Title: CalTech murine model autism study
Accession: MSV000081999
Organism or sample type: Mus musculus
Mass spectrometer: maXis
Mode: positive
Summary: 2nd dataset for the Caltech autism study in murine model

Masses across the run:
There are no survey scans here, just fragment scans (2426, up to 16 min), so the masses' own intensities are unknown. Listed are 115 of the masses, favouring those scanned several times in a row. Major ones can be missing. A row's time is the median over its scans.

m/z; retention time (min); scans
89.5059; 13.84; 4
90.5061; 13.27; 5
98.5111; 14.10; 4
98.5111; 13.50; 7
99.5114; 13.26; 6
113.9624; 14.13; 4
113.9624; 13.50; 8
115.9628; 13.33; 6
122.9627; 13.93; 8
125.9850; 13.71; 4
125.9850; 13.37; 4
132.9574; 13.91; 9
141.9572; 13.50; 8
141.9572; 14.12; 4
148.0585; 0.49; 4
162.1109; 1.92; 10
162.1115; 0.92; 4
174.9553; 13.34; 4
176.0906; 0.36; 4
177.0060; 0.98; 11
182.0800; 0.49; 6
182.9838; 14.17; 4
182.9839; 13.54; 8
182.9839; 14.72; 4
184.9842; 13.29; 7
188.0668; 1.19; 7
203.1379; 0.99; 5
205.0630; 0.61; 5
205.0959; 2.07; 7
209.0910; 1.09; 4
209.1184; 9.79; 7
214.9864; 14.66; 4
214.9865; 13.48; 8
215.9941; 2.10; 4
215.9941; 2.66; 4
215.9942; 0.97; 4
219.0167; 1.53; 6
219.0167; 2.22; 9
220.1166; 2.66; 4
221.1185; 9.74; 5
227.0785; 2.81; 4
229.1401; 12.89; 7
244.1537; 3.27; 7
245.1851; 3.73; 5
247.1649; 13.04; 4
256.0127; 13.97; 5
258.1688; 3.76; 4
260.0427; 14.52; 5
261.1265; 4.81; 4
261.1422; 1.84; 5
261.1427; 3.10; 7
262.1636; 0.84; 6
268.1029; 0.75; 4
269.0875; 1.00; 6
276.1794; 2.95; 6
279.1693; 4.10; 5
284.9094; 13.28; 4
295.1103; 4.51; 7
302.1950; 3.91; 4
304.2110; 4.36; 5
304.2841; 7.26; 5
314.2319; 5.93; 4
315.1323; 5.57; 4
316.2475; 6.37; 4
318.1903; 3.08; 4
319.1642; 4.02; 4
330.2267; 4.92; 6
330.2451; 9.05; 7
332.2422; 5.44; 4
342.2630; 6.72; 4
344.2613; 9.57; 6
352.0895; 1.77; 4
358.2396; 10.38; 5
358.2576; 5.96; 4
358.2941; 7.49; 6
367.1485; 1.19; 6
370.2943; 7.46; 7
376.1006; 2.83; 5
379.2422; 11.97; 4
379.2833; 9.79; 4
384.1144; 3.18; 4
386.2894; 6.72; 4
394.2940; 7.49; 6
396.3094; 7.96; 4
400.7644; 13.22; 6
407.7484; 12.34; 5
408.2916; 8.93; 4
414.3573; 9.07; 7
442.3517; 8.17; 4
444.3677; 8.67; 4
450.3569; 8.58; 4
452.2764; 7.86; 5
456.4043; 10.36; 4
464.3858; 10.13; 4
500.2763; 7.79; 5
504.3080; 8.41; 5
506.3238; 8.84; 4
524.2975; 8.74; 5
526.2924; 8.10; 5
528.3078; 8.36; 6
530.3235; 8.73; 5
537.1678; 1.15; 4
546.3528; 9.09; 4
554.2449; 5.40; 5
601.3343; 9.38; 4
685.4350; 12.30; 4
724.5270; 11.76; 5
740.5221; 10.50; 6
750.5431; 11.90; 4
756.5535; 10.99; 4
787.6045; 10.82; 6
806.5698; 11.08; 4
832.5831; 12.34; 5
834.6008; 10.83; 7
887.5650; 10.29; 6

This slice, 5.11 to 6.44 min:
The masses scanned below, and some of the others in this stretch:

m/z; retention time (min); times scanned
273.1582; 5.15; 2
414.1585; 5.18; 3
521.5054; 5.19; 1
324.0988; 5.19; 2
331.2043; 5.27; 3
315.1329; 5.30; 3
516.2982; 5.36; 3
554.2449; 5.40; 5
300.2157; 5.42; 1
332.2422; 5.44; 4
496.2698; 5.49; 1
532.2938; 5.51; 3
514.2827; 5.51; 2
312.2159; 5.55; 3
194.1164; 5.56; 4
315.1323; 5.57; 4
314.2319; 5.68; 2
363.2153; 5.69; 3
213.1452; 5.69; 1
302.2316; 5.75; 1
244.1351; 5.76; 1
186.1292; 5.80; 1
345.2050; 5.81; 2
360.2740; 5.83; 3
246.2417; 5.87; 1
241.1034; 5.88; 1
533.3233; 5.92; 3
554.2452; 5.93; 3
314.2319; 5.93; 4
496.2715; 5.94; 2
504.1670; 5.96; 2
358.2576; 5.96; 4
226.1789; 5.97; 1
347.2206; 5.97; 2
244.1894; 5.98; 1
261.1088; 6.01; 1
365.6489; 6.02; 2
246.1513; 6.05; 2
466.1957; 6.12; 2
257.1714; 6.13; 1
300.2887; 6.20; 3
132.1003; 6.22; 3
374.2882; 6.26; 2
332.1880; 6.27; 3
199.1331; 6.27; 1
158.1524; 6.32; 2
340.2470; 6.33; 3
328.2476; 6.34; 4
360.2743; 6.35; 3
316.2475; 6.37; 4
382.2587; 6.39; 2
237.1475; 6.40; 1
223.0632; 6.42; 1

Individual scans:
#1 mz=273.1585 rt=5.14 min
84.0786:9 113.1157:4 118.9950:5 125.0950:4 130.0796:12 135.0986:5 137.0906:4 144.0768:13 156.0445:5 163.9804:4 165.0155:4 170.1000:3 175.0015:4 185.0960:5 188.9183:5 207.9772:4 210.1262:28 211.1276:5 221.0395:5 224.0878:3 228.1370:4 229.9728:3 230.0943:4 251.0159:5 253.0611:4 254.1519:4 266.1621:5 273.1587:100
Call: Best ion formula, uncertain: C16H21N2O2+.

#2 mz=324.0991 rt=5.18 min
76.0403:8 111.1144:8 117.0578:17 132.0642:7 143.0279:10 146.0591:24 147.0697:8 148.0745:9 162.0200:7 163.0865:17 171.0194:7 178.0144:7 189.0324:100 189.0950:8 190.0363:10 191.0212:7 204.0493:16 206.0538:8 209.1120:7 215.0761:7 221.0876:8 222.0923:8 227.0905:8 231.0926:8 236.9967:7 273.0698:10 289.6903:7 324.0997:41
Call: Formula C15H15F2N3OS ([M+H]+), rings plus double bonds: 9. No structure assigned.
Peaks: 273.0698 C14H12FN3S+• | 222.0923 C12H16NOS+ | 221.0876 C12H11F2N2+ | 209.1120 C13H15F2+ | 206.0538 C7H10F2N3S+ | 204.0493 C11H6F2N2+• | 189.0324 C9H4FN3O+• | 163.0865 C9H11N2O+ | 148.0745 C9H10NO+ | 146.0591 C9H8NO+

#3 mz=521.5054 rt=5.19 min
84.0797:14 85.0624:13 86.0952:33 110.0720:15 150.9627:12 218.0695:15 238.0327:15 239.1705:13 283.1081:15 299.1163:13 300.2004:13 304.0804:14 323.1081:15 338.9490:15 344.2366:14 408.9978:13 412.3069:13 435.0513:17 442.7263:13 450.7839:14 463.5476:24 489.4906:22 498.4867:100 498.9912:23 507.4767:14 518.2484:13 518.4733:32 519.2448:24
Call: Fragments with one fitting formula: 86.0952 C5H12N+, 84.0797 C5H10N+. Possible markers: 86.0952 (leucine or isoleucine immonium). No formula scored well. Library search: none.

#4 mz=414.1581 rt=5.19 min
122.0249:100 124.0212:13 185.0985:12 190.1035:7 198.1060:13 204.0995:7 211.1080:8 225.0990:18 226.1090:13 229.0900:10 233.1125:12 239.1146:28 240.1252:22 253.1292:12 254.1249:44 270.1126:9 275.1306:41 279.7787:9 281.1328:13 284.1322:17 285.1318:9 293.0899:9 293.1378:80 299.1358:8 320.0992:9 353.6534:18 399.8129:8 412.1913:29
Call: No formula scored well. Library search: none.

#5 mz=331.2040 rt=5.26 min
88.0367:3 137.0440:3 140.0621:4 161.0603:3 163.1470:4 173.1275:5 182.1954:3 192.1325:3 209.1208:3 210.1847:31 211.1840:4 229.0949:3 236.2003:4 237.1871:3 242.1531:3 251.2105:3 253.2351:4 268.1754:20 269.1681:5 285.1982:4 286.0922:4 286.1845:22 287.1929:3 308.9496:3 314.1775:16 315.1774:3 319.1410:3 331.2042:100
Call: Ion formula C16H31N2O3S+; adduct and structure open. Confidence 0.90. Likely class: Carboxylic acids and derivatives. A better scan would help confirm this.
Peaks: 331.2042 C16H31N2O3S+ precursor | 314.1775 C16H28NO3S+ | 285.1982 C15H29N2OS+ | 269.1681 C14H25N2OS+ | 268.1754 C14H24N2O3+• | 251.2105 C15H27N2O+ | 236.2003 C15H26NO+ | 210.1847 C13H24NO+ | 209.1208 C9H21O3S+ | 173.1275 C8H17N2O2+ | 163.1470 C12H19+ | 140.0621 C11H8+•

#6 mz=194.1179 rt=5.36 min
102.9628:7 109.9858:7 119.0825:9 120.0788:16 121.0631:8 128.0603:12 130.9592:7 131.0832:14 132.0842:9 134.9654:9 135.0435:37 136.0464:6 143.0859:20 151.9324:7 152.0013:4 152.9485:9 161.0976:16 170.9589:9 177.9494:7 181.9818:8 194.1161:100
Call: Likely formula C11H15NO2 ([M+H]+, ion C11H16NO2+).

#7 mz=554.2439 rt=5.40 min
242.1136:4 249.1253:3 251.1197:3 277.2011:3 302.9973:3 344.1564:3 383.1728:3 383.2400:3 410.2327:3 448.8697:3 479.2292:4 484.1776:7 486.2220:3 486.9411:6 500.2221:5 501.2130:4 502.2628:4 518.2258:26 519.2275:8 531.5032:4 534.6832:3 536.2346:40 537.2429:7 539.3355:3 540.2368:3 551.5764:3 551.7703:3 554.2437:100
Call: Candidate ion formulas, none certain: C27H35F3N3O6+, score 0.11. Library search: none.

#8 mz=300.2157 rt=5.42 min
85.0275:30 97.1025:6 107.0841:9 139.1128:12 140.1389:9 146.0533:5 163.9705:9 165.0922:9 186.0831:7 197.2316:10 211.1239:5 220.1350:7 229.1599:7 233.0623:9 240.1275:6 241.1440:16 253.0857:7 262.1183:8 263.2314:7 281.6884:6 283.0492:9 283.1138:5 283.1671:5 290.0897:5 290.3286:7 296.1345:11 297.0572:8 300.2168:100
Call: Best ion formula, uncertain: C16H30NO4+.

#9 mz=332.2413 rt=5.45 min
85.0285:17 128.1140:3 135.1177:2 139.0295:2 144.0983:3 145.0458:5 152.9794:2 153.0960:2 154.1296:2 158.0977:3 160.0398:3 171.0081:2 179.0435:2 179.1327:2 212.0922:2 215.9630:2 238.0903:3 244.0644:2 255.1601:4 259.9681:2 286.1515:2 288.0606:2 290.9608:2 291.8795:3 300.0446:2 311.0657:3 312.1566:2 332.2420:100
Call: Ion formula C17H34NO5+; adduct and structure open. A better scan would help confirm this.

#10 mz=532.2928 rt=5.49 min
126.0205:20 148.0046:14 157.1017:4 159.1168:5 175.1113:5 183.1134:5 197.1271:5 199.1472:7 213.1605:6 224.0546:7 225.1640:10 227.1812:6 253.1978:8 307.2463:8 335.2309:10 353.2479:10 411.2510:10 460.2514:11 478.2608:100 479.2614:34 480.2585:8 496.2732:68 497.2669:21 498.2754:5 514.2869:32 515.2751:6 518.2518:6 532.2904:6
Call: [M+H]+ of C26H45NO8S; a weak lead is CC(CC(O)C(=O)NCCS(=O)(=O)O)C1CCC2C3C(O)CC4CC(O)CCC4(C)C3CC(O)C12C or something close to it. Confidence 0.51. Likely class: Steroids and steroid derivatives.
Candidates for C26H45NO8S [M+H]+, with the chance of each: CC(CC(O)C(=O)NCCS(=O)(=O)O)C1CCC2C3C(O)CC4CC(O)CCC4(C)C3CC(O)C12C 18% | CC(CC(O)C(=O)NCCS(=O)(=O)O)C1CC(O)C2C3C(O)CC4CC(O)CCC4(C)C3CCC12C 3% | not listed 79%
Peaks: 532.2904 C26H46NO8S+ precursor | 496.2732 C26H42NO6S+ | 480.2585 C22H42NO8S+ | 478.2608 C26H40NO5S+ | 460.2514 C26H38NO4S+ | 411.2510 C23H39O4S+ | 307.2463 C16H35O5+ | 253.1978 C16H29S+ | 227.1812 C14H27S+ | 225.1640 C17H21+ | 224.0546 C10H10NO5+ | 199.1472 C15H19+ | 175.1113 C12H15O+ | 159.1168 C12H15+ | 148.0046 C4H6NO3S+ | 126.0205 C2H8NO3S+

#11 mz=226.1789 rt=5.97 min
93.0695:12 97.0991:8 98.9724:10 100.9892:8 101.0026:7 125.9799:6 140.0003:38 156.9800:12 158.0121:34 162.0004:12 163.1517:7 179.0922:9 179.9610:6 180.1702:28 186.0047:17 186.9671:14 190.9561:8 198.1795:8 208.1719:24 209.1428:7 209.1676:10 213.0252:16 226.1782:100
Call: Best ion formula, uncertain: C13H24NO2+.

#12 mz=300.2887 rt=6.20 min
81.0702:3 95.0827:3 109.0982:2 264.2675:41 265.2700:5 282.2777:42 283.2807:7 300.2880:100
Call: Likely formula C18H37NO2 ([M+H]+, ion C18H38NO2+). Confidence 0.94.
Peaks: 300.2880 C18H38NO2+ precursor | 282.2777 C18H36NO+ | 264.2675 C18H34N+ | 81.0702 C6H9+

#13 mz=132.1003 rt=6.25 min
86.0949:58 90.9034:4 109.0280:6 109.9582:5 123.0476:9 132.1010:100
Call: Mass differences fit CH2O2 to 86.0949. Fragments with one fitting formula: 86.0949 C5H12N+. Possible markers: 86.0949 (leucine or isoleucine immonium). No formula scored well. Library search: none.

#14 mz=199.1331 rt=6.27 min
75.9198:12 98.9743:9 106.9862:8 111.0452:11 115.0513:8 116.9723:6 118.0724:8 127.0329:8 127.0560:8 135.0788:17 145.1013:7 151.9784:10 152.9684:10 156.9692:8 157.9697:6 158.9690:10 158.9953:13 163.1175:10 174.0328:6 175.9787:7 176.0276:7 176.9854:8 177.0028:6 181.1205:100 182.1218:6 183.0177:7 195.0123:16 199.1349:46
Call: Best ion formula, uncertain: C11H19O3+. Confidence 0.82.
Peaks: 181.1205 C11H17O2+ | 145.1013 C11H13+ | 135.0788 C9H11O+

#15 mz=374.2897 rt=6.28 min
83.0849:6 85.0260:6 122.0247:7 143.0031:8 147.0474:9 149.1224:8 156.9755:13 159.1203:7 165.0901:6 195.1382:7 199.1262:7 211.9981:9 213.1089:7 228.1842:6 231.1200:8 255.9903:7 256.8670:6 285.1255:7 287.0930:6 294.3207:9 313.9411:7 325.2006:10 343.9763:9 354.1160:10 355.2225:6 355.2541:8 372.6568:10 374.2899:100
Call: Best ion formula, uncertain: C20H40NO5+. A better scan would help confirm this.

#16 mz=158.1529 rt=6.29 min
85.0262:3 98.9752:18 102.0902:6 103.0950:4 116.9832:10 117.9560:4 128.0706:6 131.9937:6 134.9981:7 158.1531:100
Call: Best ion formula, uncertain: C9H20NO+. A better scan would help confirm this.

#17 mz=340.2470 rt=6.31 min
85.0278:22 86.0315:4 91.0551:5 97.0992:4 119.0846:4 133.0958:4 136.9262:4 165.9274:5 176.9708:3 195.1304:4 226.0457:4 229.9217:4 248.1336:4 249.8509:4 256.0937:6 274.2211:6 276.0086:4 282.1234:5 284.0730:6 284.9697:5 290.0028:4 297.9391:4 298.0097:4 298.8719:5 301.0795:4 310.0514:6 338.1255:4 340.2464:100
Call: Best ion formula, uncertain: C19H34NO4+.

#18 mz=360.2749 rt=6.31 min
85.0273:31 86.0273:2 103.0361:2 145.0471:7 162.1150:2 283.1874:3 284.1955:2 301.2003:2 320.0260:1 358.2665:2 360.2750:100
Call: Level 3: CAR 12:0;O | C19H37NO5 | [M+H]+.
Peaks: 360.2750 C19H38NO5+ precursor | 301.2003 C16H29O5+ | 283.1874 C16H27O4+ | 85.0273 C4H5O2+

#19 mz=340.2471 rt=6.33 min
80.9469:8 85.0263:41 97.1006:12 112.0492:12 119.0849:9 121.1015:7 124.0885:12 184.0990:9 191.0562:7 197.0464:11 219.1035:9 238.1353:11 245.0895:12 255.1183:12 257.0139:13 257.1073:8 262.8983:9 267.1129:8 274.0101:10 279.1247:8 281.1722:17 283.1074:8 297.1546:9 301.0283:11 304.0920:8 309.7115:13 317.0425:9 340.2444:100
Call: Ion formula C19H34NO4+; adduct and structure open.

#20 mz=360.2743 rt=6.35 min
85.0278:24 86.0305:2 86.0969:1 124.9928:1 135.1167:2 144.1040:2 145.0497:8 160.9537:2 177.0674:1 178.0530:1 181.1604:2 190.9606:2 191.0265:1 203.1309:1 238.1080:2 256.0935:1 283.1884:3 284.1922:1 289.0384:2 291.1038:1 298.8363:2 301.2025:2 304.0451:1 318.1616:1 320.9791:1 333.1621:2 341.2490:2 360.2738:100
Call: Best ion formula, uncertain: C19H38NO5+. Confidence 0.83. Likely class: Fatty Acyls.
Peaks: 360.2738 C19H38NO5+ precursor | 283.1884 C16H27O4+ | 145.0497 C6H9O4+ | 135.1167 C10H15+ | 86.0969 C5H12N+ | 85.0278 C4H5O2+

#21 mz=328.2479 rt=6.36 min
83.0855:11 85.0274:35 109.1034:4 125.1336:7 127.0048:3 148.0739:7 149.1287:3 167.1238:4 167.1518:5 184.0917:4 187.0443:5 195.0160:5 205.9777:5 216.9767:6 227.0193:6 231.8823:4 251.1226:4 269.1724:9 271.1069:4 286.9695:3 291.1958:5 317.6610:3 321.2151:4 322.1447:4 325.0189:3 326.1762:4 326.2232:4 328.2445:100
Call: Best ion formula, uncertain: C18H34NO4+.

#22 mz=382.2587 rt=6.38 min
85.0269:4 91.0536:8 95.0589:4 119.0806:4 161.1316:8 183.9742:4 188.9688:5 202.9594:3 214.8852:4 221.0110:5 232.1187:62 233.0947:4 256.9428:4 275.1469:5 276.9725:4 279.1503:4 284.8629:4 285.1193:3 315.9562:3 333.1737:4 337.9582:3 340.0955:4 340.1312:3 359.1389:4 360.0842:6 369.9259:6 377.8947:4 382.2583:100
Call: Appears at about the same time as scan 18, and the two masses fit one molecule, C19H37NO5, as [M+H]+ there and [M+Na]+ here. From this scan alone: Best ion formula, uncertain: C21H36NO5+. A better scan would help confirm this.

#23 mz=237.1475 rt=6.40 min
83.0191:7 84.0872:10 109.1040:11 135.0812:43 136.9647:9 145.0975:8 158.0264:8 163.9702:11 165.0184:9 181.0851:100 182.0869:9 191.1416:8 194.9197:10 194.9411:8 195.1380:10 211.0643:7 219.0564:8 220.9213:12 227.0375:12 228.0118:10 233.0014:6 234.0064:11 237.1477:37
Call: Ion formula C14H21O3+; adduct and structure open.

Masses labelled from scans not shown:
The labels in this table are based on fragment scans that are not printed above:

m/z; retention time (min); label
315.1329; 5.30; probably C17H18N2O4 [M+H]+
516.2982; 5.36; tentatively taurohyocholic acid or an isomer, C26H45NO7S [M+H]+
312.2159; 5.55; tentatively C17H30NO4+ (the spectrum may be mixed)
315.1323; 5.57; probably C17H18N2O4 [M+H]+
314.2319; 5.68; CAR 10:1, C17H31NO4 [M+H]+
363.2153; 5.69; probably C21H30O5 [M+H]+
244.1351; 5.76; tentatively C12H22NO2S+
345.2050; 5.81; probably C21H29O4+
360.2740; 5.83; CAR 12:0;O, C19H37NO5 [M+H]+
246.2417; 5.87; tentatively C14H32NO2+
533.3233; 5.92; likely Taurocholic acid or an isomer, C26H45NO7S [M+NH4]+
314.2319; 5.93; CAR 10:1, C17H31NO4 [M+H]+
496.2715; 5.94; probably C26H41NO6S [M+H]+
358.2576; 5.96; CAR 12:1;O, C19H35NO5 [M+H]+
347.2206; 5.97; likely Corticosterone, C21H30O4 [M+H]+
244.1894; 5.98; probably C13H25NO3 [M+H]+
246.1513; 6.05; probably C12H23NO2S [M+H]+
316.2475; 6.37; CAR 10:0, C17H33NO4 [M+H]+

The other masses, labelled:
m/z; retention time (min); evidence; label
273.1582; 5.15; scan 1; tentatively C16H21N2O2+
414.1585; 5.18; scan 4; unknown
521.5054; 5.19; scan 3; unknown
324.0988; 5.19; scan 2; probably C15H15F2N3OS [M+H]+
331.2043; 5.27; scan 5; probably C16H31N2O3S+
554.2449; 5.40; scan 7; unknown
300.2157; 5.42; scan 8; tentatively C16H30NO4+
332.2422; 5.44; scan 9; probably C17H34NO5+
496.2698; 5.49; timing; probably [M+H-2H2O]+ of the molecule that gives 532.2938 (C26H45NO8S)
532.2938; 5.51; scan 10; tentatively CC(CC(O)C(=O)NCCS(=O)(=O)O)C1CCC2C3C(O)CC4CC(O)CCC4(C)C3CC(O)C12C or an isomer, C26H45NO8S [M+H]+
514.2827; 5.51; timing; probably [M+H-H2O]+ of the molecule that gives 532.2938 (C26H45NO8S)
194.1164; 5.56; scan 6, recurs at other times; probably C11H15NO2 [M+H]+ (perhaps background, or a peak's tail)
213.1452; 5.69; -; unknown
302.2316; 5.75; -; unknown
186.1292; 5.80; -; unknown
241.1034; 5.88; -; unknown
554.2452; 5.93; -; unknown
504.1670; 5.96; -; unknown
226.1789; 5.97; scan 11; tentatively C13H24NO2+
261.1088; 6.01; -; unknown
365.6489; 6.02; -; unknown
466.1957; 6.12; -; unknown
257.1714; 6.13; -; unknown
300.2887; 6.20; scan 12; probably C18H37NO2 [M+H]+
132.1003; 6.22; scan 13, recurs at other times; unknown (perhaps background, or a peak's tail)
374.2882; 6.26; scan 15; tentatively C20H40NO5+
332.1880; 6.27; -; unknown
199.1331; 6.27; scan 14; tentatively C11H19O3+
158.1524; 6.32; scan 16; tentatively C9H20NO+
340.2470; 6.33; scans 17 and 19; tentatively C19H34NO4+
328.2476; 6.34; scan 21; tentatively C18H34NO4+
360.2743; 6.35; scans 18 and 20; CAR 12:0;O, C19H37NO5 [M+H]+
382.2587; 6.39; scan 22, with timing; tentatively C21H36NO5+, though it may just be [M+Na]+ of the molecule that gives 360.2743 (CAR 12:0;O)
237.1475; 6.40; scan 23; probably C14H21O3+
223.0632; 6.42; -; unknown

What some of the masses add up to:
- At 5.51 min, 3 masses probably come from one molecule, tentatively CC(CC(O)C(=O)NCCS(=O)(=O)O)C1CCC2C3C(O)CC4CC(O)CCC4(C)C3CC(O)C12C or an isomer (C26H45NO8S): 532.2938 [M+H]+, 514.2827 [M+H-H2O]+ and 496.2698 [M+H-2H2O]+.